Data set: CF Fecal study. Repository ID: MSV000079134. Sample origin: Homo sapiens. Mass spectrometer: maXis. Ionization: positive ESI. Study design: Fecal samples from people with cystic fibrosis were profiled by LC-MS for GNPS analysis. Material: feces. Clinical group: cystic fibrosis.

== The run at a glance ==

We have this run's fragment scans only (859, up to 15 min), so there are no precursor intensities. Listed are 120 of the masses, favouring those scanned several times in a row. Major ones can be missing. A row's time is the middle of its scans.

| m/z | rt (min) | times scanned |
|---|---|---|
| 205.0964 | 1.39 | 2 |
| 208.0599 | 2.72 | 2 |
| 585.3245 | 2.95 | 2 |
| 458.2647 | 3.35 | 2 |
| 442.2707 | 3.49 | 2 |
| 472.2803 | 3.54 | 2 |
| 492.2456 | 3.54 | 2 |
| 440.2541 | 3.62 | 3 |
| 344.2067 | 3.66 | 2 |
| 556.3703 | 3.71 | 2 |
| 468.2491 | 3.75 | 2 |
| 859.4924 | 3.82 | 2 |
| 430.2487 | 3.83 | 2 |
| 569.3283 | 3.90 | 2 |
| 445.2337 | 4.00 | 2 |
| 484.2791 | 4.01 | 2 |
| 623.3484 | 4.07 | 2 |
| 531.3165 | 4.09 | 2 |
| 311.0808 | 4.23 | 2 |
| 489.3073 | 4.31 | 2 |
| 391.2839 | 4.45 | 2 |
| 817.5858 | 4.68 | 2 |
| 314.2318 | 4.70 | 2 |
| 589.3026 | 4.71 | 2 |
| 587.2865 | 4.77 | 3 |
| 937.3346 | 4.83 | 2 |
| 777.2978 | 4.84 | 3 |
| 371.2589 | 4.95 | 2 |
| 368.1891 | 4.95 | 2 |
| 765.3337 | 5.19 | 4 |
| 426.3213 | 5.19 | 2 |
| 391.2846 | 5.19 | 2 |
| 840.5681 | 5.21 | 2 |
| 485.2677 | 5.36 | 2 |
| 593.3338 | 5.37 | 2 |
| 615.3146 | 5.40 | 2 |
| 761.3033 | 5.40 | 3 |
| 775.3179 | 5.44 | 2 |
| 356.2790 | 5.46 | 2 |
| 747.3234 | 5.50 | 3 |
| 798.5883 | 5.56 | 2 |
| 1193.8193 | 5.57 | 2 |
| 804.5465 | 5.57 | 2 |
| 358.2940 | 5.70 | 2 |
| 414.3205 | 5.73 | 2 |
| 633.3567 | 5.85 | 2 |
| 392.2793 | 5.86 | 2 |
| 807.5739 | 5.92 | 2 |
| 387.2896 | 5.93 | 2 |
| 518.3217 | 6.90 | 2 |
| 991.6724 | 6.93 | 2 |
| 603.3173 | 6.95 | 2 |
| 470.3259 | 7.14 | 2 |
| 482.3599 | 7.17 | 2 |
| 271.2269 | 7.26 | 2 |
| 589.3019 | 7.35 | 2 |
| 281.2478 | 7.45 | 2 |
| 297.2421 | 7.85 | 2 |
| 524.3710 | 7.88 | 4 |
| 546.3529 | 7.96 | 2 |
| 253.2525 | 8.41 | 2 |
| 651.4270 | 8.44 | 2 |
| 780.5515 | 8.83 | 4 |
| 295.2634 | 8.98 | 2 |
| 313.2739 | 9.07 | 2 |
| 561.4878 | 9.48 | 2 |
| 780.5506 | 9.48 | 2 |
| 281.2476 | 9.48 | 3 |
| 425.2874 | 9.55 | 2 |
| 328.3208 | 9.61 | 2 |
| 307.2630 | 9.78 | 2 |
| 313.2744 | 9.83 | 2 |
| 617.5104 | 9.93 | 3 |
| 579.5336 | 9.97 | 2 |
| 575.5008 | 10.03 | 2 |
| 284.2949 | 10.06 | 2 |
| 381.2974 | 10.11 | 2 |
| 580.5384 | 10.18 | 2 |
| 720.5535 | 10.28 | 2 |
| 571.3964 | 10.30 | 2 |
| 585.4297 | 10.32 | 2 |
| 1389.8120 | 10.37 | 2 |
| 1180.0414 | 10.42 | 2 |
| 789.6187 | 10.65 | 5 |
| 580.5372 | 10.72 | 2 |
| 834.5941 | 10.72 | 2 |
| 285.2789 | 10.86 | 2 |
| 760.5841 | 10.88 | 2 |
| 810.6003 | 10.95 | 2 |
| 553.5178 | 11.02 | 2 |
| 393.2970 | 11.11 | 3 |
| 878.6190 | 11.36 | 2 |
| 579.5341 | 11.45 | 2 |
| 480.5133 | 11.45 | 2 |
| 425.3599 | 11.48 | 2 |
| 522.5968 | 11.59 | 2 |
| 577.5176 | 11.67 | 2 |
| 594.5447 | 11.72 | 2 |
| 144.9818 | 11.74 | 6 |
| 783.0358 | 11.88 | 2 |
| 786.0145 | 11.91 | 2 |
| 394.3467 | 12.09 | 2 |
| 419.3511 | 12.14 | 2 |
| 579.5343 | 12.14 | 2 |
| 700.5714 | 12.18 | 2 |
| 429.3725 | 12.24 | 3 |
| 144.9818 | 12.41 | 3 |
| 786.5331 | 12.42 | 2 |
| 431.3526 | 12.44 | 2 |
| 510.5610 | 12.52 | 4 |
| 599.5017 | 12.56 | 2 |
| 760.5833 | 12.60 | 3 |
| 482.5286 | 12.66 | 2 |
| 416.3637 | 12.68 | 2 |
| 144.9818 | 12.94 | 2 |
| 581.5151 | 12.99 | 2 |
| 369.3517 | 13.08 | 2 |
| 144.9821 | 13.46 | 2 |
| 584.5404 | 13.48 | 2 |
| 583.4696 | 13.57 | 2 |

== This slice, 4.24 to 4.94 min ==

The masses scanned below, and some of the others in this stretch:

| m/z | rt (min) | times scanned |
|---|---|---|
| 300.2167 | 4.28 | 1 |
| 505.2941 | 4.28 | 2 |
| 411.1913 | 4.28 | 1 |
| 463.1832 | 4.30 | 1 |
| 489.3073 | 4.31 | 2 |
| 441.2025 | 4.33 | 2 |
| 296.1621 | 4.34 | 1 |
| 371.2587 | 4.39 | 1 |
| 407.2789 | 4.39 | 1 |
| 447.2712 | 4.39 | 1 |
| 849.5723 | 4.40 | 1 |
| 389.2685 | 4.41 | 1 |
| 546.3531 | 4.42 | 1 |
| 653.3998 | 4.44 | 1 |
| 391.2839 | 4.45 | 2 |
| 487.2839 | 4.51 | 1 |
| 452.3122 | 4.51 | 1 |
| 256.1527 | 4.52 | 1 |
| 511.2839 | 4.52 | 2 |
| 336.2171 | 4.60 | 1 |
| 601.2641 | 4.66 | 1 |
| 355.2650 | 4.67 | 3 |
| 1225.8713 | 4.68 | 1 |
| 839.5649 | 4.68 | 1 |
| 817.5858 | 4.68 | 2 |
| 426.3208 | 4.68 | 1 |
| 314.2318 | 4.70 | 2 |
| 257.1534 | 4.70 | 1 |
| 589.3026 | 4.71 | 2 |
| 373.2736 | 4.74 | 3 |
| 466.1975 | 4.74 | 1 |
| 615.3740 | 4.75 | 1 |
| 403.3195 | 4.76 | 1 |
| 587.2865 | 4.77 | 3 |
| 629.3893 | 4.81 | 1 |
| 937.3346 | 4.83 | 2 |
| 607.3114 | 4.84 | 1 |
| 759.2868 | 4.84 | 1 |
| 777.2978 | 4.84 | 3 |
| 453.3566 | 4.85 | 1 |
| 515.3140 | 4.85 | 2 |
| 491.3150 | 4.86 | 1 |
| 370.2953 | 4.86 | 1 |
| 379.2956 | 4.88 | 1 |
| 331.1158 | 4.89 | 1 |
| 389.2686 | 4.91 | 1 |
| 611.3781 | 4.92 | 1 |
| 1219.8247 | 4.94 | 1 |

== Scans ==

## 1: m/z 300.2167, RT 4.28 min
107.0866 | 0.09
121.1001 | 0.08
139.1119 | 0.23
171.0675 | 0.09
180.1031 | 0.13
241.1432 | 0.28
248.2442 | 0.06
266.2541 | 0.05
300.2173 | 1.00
Best ion formula, uncertain: C16H30NO4+. (p = 0.78).
Peak assignments: 300.2173 precursor; 241.1432 C13H21O4+ loss of C3H9N; 139.1119 C9H15O+; 121.1001 C9H13+

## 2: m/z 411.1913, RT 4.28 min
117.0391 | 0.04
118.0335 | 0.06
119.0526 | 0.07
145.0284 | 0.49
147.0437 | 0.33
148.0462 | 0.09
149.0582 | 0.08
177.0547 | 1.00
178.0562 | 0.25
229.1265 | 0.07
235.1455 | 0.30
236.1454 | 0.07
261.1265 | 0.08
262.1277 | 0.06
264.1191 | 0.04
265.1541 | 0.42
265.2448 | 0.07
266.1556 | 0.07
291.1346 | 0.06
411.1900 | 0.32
Tentatively COc1cc(C=CC(=O)NCCCCNC(=O)C=Cc2ccc(O)cc2)ccc1O (C23H26N2O5, [M+H]+). A better scan would help confirm this. (p = 0.69).
Possible structures for C23H26N2O5 [M+H]+ (probability): COc1cc(C=CC(=O)NCCCCNC(=O)C=Cc2ccc(O)cc2)ccc1O: 0.69; Coumaroyl feruloylputrescine, COc1cc(C=CC(=O)N(CCCCN)C(=O)C=Cc2ccc(O)cc2)ccc1O: 0.04; other: 0.27
Peak assignments: 411.1900 precursor; 291.1346 C15H19N2O4+; 265.1541 C14H21N2O3+; 261.1265 C19H17O+; 177.0547 C10H9O3+; 147.0437 C9H7O2+; 145.0284 C9H5O2+

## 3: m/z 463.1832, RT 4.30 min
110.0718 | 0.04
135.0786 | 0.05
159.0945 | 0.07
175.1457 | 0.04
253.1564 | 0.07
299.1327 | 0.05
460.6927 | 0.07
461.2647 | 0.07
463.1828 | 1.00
Ion formula C24H28N2NaO6+; adduct and structure open. Another ion of the same compound would help confirm this. (p = 0.98).
Peak assignments: 463.1828 precursor; 253.1564 C16H22NaO+; 135.0786 C7H12NaO+

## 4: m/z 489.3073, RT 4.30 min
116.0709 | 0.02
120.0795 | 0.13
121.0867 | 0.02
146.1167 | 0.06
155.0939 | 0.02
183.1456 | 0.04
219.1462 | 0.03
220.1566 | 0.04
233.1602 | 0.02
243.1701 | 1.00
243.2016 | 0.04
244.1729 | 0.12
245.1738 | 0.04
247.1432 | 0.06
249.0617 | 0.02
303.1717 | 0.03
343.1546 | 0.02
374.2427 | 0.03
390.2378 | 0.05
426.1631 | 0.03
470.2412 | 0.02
Likely formula C26H40N4O5 ([M+H]+, ion C26H41N4O5+). (p = 0.89). Likely class: Polypeptides.
Possible structures for C26H40N4O5 [M+H]+ (probability): COC(=O)C(CC(C)C)NC(=O)C1CCCN1C(=O)C(Cc1ccccc1)NC(=O)C(N)C(C)C (in silico): 0.17; other: 0.83
Peak assignments: 390.2378 C21H32N3O4+ loss of C5H9NO; 247.1432 C14H19N2O2+; 243.1701 C12H23N2O3+; 146.1167 C7H16NO2+; 120.0795 C8H10N+

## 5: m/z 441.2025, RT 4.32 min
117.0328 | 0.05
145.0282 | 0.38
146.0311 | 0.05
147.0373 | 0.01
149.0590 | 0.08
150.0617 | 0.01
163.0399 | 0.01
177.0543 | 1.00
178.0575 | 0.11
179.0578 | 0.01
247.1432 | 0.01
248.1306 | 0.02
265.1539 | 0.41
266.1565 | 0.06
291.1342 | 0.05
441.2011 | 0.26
Neutral formula C24H28N2O6 ([M+H]+); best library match Diferuloyl putrescine, SMILES COc1cc(C=CC(=O)NCCCCNC(=O)C=Cc2ccc(O)c(OC)c2)ccc1O. Isomers are not excluded.
Peak assignments: 441.2011 precursor; 291.1342 C15H19N2O4+ (piece *C(=O)NCCCCNC(=O)C=Cc1ccc(O)c(OC)c1); 265.1539 C14H21N2O3+ (piece *NCCCCNC(=O)C=Cc1ccc(O)c(OC)c1); 177.0543 C10H9O3+ feruloyl acylium; 149.0590 C9H9O2+ (piece *C=Cc1ccc(O)c(OC)c1); 145.0282 C9H5O2+; 117.0328 C8H5O+

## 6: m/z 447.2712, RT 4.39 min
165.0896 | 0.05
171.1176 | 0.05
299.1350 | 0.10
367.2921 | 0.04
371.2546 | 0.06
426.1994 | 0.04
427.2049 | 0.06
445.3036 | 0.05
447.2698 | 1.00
Likely formula C24H40O6 ([M+Na]+, ion C24H40NaO6+).

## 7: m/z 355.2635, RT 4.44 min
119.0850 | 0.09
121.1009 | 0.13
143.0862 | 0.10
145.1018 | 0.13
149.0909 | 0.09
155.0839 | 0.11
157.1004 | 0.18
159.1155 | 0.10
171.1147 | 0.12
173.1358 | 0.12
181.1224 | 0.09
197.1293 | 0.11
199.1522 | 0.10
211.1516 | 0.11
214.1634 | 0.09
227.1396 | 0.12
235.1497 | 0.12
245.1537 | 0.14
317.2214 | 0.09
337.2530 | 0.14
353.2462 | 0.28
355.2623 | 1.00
Ion formula C24H35O2+; adduct and structure open.

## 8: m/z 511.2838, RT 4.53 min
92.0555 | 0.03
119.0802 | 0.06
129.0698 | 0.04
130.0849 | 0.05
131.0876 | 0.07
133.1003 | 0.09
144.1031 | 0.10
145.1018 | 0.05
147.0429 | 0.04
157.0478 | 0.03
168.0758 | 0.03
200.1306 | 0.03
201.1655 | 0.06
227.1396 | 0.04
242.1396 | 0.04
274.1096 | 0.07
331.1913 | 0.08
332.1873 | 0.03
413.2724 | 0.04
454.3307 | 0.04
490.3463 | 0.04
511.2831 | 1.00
Likely formula C26H42N2O6S ([M+H]+, ion C26H43N2O6S+). A better scan would help confirm this. (p = 0.71).
Possible structures for C26H42N2O6S [M+H]+ (probability): Leukotriene d4 methyl ester, CCCCCC=CCC=CC=CC=CC(SCC(N)C(=O)NCC(=O)O)C(O)CCCC(=O)OC: 0.25; other: 0.75
Peak assignments: 511.2831 precursor; 413.2724 C23H41O4S+ loss of C3H2N2O2; 332.1873 C16H30NO4S+; 274.1096 C12H20NO4S+; 242.1396 C12H20NO4+; 227.1396 C11H19N2O3+; 201.1655 C12H25S+; 200.1306 C13H16N2+•; 147.0429 C9H7O2+; 145.1018 C11H13+; 133.1003 C10H13+; 131.0876 C7H15S+; 130.0849 C6H12NO2+; 129.0698 C10H9+; 119.0802 C4H11N2O2+

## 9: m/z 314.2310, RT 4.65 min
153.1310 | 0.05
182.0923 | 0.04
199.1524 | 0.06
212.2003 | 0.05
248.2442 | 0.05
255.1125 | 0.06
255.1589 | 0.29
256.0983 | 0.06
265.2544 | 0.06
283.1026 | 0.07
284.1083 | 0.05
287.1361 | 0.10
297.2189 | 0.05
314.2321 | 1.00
Ion formula C17H32NO4+; adduct and structure open. A better scan would help confirm this.

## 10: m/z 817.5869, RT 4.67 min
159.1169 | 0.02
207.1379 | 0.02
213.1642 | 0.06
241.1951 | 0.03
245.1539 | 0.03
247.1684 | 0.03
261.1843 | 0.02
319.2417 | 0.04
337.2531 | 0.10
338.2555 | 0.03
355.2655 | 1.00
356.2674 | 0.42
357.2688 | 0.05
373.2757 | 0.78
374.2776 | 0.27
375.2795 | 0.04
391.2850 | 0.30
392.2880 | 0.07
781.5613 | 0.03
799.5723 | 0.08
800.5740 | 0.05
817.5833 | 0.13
Ion formula C48H81O10+; adduct and structure open.

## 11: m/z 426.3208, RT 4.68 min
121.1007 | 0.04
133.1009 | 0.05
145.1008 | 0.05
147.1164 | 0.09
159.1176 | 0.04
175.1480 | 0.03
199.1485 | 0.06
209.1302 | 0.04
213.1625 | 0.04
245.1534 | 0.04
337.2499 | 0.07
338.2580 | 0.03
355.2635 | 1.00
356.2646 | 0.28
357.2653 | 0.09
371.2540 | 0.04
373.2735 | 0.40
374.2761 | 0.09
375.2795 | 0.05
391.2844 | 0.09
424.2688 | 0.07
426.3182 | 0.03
C24H40O5, [M+NH4]+: cholic acid or an isomer (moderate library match). CC(CCC(=O)O)C1CCC2C3C(O)CC4CC(O)CCC4(C)C3CC(O)C12C.
Peak assignments: 426.3182 precursor; 391.2844 C24H39O4+ loss of H2O + NH3; 373.2735 C24H37O3+ loss of 2 H2O + NH3; 355.2635 C24H35O2+; 337.2499 C24H33O+; 213.1625 C16H21+; 199.1485 C15H19+; 147.1164 C11H15+; 145.1008 C11H13+; 133.1009 C10H13+; 121.1007 C9H13+

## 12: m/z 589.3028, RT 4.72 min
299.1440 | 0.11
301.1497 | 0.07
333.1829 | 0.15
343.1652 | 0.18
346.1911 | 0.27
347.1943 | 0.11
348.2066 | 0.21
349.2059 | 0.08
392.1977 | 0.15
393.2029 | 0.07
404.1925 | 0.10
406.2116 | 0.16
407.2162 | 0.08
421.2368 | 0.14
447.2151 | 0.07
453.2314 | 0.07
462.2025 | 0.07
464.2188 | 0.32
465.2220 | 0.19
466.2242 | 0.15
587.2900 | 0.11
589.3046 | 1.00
Likely formula C33H40N4O6 ([M+H]+, ion C33H41N4O6+). (p = 0.81). Likely class: Tetrapyrroles and derivatives.
Possible structures for C33H40N4O6 [M+H]+ (probability): CC=C1C(=CC2=NC(=Cc3[nH]c(CC4NC(=O)C(CC)=C4C)c(C)c3CCC(=O)O)C(CCC(=O)O)=C2C)NC(=O)C1C (in silico): 0.13; other: 0.87
Peak assignments: 589.3046 precursor; 465.2220 C26H31N3O5+•; 453.2314 C30H31NO3+•; 447.2151 C28H31O5+; 407.2162 C21H31N2O6+; 406.2116 C24H28N3O3+; 404.1925 C21H28N2O6+•; 349.2059 C14H29N4O6+; 348.2066 C22H26N3O+; 346.1911 C22H24N3O+; 343.1652 C19H23N2O4+; 301.1497 C12H21N4O5+; 299.1440 C22H19O+

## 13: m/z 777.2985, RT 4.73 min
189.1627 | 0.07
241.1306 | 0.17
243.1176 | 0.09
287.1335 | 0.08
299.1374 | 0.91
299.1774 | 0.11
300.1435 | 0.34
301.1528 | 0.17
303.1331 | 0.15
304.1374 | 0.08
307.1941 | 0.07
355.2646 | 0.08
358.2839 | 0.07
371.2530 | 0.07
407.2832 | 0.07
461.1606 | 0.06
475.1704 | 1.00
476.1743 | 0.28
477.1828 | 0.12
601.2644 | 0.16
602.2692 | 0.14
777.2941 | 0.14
Likely formula C39H44N4O13 ([M+H]+, ion C39H45N4O13+). (p = 0.70).
Peak assignments: 777.2941 precursor; 602.2692 C30H40N3O10+; 601.2644 C33H37N4O7+; 475.1704 C23H27N2O9+; 371.2530 C19H35N2O5+; 358.2839 C22H36N3O+; 355.2646 C24H35O2+; 304.1374 C13H22NO7+; 303.1331 C16H19N2O4+; 301.1528 C17H21N2O3+; 299.1774 C23H23+; 299.1374 C17H19N2O3+; 189.1627 C14H21+

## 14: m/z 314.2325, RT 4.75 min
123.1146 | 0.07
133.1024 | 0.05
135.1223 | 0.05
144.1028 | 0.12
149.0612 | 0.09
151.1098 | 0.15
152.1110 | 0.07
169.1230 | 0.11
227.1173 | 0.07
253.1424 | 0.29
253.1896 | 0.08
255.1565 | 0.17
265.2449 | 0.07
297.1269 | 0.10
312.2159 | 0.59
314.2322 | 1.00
Ion formula C17H32NO4+; adduct and structure open. A better scan would help confirm this.

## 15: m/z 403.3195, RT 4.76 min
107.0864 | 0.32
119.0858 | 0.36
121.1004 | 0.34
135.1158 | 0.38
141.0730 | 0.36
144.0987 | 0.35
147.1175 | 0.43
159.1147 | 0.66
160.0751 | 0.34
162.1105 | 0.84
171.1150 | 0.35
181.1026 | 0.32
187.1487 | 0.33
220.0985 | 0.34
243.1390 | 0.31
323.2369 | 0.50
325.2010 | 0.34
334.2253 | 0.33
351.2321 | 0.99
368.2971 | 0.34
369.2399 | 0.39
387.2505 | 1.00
Small ions: 147.1175 C11H15+, 135.1158 C10H15+, 121.1004 C9H13+, 119.0858 C9H11+.

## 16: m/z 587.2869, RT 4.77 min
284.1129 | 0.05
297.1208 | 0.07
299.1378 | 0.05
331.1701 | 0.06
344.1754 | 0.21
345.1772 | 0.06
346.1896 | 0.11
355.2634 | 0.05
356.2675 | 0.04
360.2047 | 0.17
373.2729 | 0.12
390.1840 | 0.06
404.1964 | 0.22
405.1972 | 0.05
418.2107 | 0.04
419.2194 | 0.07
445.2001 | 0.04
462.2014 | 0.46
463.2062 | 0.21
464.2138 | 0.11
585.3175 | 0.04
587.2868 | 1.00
Likely formula C33H38N4O6 ([M+H]+, ion C33H39N4O6+). (p = 0.88).
Possible structures for C33H38N4O6 [M+H]+ (probability): C=CC1=C(C)C(=O)NC1=CC1=NC(=Cc2[nH]c(CC3NC(=O)C(CC)=C3C)c(C)c2CCC(=O)O)C(CCC(=O)O)=C1C (in silico): 0.12; other: 0.88
Peak assignments: 587.2868 precursor; 462.2014 C26H28N3O5+; 445.2001 C28H29O5+; 418.2107 C25H28N3O3+; 404.1964 C24H26N3O3+; 390.1840 C28H24NO+; 360.2047 C23H26N3O+; 346.1896 C22H24N3O+; 344.1754 C22H22N3O+; 331.1701 C23H23O2+; 299.1378 C17H19N2O3+; 284.1129 C13H18NO6+

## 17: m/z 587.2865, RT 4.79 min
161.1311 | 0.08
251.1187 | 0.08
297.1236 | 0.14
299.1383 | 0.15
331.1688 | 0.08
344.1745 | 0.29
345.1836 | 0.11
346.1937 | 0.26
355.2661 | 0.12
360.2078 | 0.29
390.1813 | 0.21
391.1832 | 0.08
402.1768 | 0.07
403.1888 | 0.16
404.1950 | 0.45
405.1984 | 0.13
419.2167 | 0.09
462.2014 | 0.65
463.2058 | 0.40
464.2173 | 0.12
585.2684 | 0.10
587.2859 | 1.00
Likely formula C33H38N4O6 ([M+H]+, ion C33H39N4O6+). (p = 0.87).
Possible structures for C33H38N4O6 [M+H]+ (probability): C=CC1=C(C)C(=O)NC1=CC1=NC(=Cc2[nH]c(CC3NC(=O)C(CC)=C3C)c(C)c2CCC(=O)O)C(CCC(=O)O)=C1C (in silico): 0.12; other: 0.88
Peak assignments: 587.2859 precursor; 464.2173 C26H30N3O5+; 462.2014 C26H28N3O5+; 419.2167 C22H31N2O6+; 404.1950 C24H26N3O3+; 403.1888 C26H27O4+; 402.1768 C21H26N2O6+•; 390.1813 C23H24N3O3+; 346.1937 C24H26O2+•; 345.1836 C24H25O2+; 344.1745 C22H22N3O+; 331.1688 C23H23O2+; 299.1383 C17H19N2O3+; 297.1236 C17H17N2O3+; 251.1187 C16H15N2O+; 161.1311 C12H17+

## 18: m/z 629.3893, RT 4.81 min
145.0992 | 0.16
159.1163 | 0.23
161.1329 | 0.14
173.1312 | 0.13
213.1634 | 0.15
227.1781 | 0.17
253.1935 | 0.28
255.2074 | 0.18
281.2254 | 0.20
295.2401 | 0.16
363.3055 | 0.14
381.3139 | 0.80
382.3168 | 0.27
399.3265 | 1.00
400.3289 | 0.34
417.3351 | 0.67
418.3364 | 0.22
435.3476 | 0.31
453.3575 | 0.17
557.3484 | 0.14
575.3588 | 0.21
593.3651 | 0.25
Likely formula C33H56O11 ([M+H]+, ion C33H57O11+). (p = 0.84).
Peak assignments: 593.3651 C33H53O9+ loss of 2 H2O; 575.3588 C33H51O8+ loss of 3 H2O; 557.3484 C33H49O7+; 453.3575 C27H49O5+; 435.3476 C27H47O4+; 417.3351 C27H45O3+; 399.3265 C27H43O2+; 295.2401 C22H31+; 281.2254 C21H29+; 253.1935 C19H25+; 227.1781 C17H23+; 213.1634 C16H21+; 173.1312 C13H17+; 161.1329 C12H17+; 159.1163 C12H15+

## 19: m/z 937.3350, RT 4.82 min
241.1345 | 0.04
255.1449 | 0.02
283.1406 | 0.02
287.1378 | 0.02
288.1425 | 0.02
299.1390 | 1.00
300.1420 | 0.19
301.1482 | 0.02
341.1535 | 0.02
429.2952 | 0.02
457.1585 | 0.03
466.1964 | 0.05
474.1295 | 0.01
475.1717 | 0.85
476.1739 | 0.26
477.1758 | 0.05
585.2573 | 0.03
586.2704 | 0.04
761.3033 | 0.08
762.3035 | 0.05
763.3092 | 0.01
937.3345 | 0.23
[M+H]+ of C45H52N4O18; a weak lead is Bilirubin diglucuronide, C=CC1=C(C)C(=Cc2[nH]c(Cc3[nH]c(C=C4NC(=O)C(C)=C4C=C)c(C)c3CCC(=O)OC3OC(C(=O)O)C(O)C(O)C3O)c(CCC(=O)OC3OC(C(=O)O)C(O)C(O)C3O)c2C)NC1=O or something close to it. (p = 0.52).
Possible structures for C45H52N4O18 [M+H]+ (probability): Bilirubin diglucuronide, C=CC1=C(C)C(=Cc2[nH]c(Cc3[nH]c(C=C4NC(=O)C(C)=C4C=C)c(C)c3CCC(=O)OC3OC(C(=O)O)C(O)C(O)C3O)c(CCC(=O)OC3OC(C(=O)O)C(O)C(O)C3O)c2C)NC1=O: 0.30; C=CC1=C(C)C(OC(=O)C2OC(O)C(O)C(O)C2O)=NC1=Cc1[nH]c(Cc2[nH]c(C=C3N=C(OC(=O)C4OC(O)C(O)C(O)C4O)C(C=C)=C3C)c(C)c2CCC(=O)O)c(CCC(=O)O)c1C: 0.04; other: 0.66
Peak assignments: 937.3345 precursor; 466.1964 C25H28N3O6+; 299.1390 C17H19N2O3+; 241.1345 C15H17N2O+

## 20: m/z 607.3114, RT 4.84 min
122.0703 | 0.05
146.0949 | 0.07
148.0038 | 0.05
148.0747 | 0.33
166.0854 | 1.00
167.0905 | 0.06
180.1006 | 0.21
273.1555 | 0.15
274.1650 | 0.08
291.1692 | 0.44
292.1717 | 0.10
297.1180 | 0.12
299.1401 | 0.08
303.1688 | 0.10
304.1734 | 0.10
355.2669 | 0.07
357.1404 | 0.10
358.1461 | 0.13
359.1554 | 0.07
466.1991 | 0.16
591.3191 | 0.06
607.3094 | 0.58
Best ion formula, uncertain: C33H43N4O7+. (p = 0.88). Likely class: Tetrapyrroles and derivatives.
Peak assignments: 607.3094 precursor; 359.1554 C14H23N4O7+; 358.1461 C14H22N4O7+•; 357.1404 C14H21N4O7+; 303.1688 C17H23N2O3+; 299.1401 C17H19N2O3+; 297.1180 C12H17N4O5+; 291.1692 C16H23N2O3+; 274.1650 C13H24NO5+; 273.1555 C11H21N4O4+; 180.1006 C10H14NO2+; 166.0854 C9H12NO2+; 148.0747 C9H10NO+; 122.0703 C6H8N3+

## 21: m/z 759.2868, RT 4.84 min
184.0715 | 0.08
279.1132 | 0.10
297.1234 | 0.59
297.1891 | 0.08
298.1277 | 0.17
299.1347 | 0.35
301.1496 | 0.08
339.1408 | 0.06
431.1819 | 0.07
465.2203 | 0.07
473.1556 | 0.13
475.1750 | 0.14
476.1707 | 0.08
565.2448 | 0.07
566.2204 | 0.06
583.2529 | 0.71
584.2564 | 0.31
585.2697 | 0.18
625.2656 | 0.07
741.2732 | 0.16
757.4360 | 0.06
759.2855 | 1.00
Likely formula C39H42N4O12 ([M+H]+, ion C39H43N4O12+). (p = 0.76).
Peak assignments: 759.2855 precursor; 741.2732 C39H41N4O11+ loss of H2O; 566.2204 C27H36NO12+; 476.1707 C27H26NO7+; 297.1891 C13H29O7+; 297.1234 C17H17N2O3+; 279.1132 C17H15N2O2+; 184.0715 C7H10N3O3+

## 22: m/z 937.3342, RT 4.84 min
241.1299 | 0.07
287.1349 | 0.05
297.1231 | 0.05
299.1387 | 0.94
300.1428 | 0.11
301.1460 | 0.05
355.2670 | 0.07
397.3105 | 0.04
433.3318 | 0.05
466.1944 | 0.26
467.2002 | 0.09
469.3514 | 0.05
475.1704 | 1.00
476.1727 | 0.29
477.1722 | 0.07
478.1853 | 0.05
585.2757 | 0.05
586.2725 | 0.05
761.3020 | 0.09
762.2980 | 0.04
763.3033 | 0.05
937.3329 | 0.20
[M+H]+ of C45H52N4O18; a weak lead is Bilirubin diglucuronide, C=CC1=C(C)C(=Cc2[nH]c(Cc3[nH]c(C=C4NC(=O)C(C)=C4C=C)c(C)c3CCC(=O)OC3OC(C(=O)O)C(O)C(O)C3O)c(CCC(=O)OC3OC(C(=O)O)C(O)C(O)C3O)c2C)NC1=O or something close to it. (p = 0.52).
Possible structures for C45H52N4O18 [M+H]+ (probability): Bilirubin diglucuronide, C=CC1=C(C)C(=Cc2[nH]c(Cc3[nH]c(C=C4NC(=O)C(C)=C4C=C)c(C)c3CCC(=O)OC3OC(C(=O)O)C(O)C(O)C3O)c(CCC(=O)OC3OC(C(=O)O)C(O)C(O)C3O)c2C)NC1=O: 0.30; C=CC1=C(C)C(OC(=O)C2OC(O)C(O)C(O)C2O)=NC1=Cc1[nH]c(Cc2[nH]c(C=C3N=C(OC(=O)C4OC(O)C(O)C(O)C4O)C(C=C)=C3C)c(C)c2CCC(=O)O)c(CCC(=O)O)c1C: 0.04; other: 0.66
Peak assignments: 937.3329 precursor; 761.3020 C39H45N4O12+; 466.1944 C25H28N3O6+; 397.3105 C27H41O2+; 299.1387 C17H19N2O3+; 297.1231 C17H17N2O3+; 241.1299 C10H17N4O3+

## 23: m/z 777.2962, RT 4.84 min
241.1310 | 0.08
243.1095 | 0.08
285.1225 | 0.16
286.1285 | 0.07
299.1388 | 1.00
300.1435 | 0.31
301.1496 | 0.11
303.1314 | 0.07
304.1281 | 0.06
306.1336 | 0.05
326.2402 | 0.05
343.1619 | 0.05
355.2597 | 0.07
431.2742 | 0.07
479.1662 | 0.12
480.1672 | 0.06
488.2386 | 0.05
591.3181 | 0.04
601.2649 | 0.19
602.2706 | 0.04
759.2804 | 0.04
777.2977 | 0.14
Likely formula C39H44N4O13 ([M+H]+, ion C39H45N4O13+). (p = 0.73).
Peak assignments: 777.2977 precursor; 601.2649 C33H37N4O7+; 355.2597 C19H35N2O4+; 306.1336 C16H20NO5+; 304.1281 C15H18N3O4+; 303.1314 C16H19N2O4+; 299.1388 C17H19N2O3+; 285.1225 C16H17N2O3+

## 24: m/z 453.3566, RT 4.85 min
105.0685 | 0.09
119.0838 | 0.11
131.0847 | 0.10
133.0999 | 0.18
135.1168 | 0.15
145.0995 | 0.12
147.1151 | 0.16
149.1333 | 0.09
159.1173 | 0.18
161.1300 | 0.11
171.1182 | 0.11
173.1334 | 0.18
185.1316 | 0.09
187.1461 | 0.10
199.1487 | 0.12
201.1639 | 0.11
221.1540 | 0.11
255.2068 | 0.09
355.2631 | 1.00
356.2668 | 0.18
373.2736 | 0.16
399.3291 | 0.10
Best ion formula, uncertain: C27H49O5+. (p = 0.89). Likely class: Steroids and steroid derivatives.
Peak assignments: 373.2736 C24H37O3+; 355.2631 C24H35O2+; 221.1540 C14H21O2+; 201.1639 C15H21+; 199.1487 C15H19+; 185.1316 C14H17+; 159.1173 C12H15+; 135.1168 C10H15+; 133.0999 C10H13+; 131.0847 C10H11+

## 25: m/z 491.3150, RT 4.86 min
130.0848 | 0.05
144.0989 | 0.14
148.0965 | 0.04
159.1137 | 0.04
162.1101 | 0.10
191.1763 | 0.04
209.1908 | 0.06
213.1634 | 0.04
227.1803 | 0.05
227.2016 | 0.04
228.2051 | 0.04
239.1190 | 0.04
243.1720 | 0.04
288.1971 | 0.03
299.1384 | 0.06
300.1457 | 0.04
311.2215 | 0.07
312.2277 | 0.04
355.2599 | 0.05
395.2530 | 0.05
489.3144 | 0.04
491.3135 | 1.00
Small ions: 148.0965 C6H14NO3+.

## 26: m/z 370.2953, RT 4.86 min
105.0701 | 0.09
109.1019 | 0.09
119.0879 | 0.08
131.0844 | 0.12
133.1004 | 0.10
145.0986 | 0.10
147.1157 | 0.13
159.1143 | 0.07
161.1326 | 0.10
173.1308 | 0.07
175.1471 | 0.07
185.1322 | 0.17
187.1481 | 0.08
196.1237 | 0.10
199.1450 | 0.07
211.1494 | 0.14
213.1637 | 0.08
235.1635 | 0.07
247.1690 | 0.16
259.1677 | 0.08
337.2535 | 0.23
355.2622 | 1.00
Small ions: 161.1326 C12H17+, 147.1157 C11H15+, 133.1004 C10H13+, 109.1019 C8H13+, 105.0701 C8H9+.

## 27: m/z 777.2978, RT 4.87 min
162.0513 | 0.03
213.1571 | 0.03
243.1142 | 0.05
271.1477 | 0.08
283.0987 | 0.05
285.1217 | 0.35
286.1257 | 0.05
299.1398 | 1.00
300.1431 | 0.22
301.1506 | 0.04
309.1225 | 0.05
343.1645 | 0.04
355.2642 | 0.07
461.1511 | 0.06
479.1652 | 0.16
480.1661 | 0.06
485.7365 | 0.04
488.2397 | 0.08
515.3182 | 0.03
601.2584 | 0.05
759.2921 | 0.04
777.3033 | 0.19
Likely formula C39H44N4O13 ([M+H]+, ion C39H45N4O13+). (p = 0.73).
Peak assignments: 777.3033 precursor; 479.1652 C22H27N2O10+; 355.2642 C24H35O2+; 343.1645 C19H23N2O4+; 309.1225 C18H17N2O3+; 299.1398 C17H19N2O3+; 285.1217 C16H17N2O3+

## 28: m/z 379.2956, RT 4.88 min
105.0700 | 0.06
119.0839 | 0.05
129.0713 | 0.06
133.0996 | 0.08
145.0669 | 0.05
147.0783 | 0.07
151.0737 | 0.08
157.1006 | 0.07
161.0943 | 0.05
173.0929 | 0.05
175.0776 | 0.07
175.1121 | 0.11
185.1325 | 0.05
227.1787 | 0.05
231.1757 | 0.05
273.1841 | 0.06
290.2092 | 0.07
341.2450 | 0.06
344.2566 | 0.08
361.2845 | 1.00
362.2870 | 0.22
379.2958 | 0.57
Best ion formula, uncertain: C22H39N2O3+. A better scan would help confirm this. (p = 0.88).
Possible structures for C22H38N2O3 [M+H]+ (probability): CC12CC(O)C3C(CCC4CC(O)CCC43C)C1CCC2C(=O)NCCN: 0.13; other: 0.87
Peak assignments: 379.2958 precursor; 361.2845 C22H37N2O2+ loss of H2O; 344.2566 C22H34NO2+ loss of H2O + NH3; 290.2092 C18H28NO2+ loss of C4H11NO; 185.1325 C14H17+; 175.1121 C12H15O+; 157.1006 C12H13+; 105.0700 C8H9+

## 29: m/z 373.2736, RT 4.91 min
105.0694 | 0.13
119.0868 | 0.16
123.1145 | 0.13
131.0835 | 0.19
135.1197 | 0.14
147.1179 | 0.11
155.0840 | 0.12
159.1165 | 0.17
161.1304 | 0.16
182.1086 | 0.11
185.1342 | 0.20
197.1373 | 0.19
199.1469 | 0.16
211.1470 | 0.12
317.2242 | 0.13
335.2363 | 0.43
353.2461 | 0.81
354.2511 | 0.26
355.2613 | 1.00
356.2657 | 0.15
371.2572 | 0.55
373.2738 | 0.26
This mass peaks at the same time as that of scan 11, and the two masses fit one molecule, C24H40O5, as [M+NH4]+ there and [M+H-2H2O]+ here. cholic acid, CC(CCC(=O)O)C1CCC2C3C(O)CC4CC(O)CCC4(C)C3CC(O)C12C or a close isomer (C24H40O5, [M+H-2H2O]+).

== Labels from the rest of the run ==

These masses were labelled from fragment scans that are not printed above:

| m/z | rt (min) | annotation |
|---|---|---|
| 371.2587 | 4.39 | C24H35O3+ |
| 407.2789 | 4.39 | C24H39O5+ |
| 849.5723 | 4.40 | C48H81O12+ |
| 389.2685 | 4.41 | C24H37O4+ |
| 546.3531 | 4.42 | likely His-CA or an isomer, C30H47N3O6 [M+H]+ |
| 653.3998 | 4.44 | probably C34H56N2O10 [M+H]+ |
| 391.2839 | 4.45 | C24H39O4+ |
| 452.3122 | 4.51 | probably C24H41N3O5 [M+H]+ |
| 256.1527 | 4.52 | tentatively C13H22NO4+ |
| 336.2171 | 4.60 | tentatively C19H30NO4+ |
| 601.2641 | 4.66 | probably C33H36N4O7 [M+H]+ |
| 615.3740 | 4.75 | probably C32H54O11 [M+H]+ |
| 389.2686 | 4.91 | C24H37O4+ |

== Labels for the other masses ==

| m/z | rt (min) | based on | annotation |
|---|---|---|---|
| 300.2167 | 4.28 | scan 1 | tentatively C16H30NO4+ |
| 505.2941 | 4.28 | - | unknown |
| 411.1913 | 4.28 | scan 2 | tentatively COc1cc(C=CC(=O)NCCCCNC(=O)C=Cc2ccc(O)cc2)ccc1O, C23H26N2O5 [M+H]+ |
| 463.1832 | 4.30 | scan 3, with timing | probably [M+Na]+ of the molecule that gives 441.2025 (putatively Diferuloyl putrescine) |
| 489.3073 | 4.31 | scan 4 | probably C26H40N4O5 [M+H]+ |
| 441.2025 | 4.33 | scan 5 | putatively Diferuloyl putrescine, C24H28N2O6 [M+H]+ |
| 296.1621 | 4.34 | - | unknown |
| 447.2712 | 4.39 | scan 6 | probably C24H40O6 [M+Na]+ |
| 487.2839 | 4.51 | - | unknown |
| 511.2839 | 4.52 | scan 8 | probably C26H42N2O6S [M+H]+ |
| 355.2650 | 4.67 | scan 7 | probably C24H35O2+ |
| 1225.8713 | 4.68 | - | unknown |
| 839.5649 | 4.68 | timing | probably [2M+Na]+ of the molecule that gives 373.2736 (likely cholic acid or an isomer) |
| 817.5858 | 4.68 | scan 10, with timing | probably [2M+H]+ of the molecule that gives 373.2736 (likely cholic acid or an isomer) |
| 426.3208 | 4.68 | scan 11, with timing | probably [M+NH4]+ of the molecule that gives 373.2736 (likely cholic acid or an isomer) |
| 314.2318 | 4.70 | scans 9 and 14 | probably C17H32NO4+ |
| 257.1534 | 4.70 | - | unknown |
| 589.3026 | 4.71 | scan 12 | probably C33H40N4O6 [M+H]+ |
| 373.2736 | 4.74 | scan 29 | likely cholic acid or an isomer, C24H40O5 [M+H-2H2O]+ |
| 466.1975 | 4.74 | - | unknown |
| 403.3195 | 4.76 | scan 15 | unknown |
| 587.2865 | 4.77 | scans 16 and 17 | probably C33H38N4O6 [M+H]+ |
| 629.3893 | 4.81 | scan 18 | probably C33H56O11 [M+H]+ |
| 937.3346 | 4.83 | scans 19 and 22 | tentatively Bilirubin diglucuronide or an isomer, C45H52N4O18 [M+H]+ |
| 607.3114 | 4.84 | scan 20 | tentatively C33H43N4O7+ |
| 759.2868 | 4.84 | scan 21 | probably C39H42N4O12 [M+H]+ |
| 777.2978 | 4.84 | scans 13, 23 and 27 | probably C39H44N4O13 [M+H]+ |
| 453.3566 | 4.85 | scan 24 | tentatively C27H49O5+ |
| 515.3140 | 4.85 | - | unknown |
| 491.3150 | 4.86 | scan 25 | unknown |
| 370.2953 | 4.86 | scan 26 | unknown |
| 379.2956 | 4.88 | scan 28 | tentatively C22H39N2O3+ |
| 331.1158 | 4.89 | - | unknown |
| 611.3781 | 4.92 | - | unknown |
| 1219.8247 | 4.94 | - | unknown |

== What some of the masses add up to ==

- At 4.33 min, 2 masses probably come from one molecule, putatively Diferuloyl putrescine (C24H28N2O6): 441.2025 [M+H]+ and 463.1832 [M+Na]+.
- At 4.74 min, 4 masses probably come from one molecule, likely cholic acid or an isomer (C24H40O5): 373.2736 [M+H-2H2O]+, 426.3208 [M+NH4]+, 817.5858 [2M+H]+ and 839.5649 [2M+Na]+.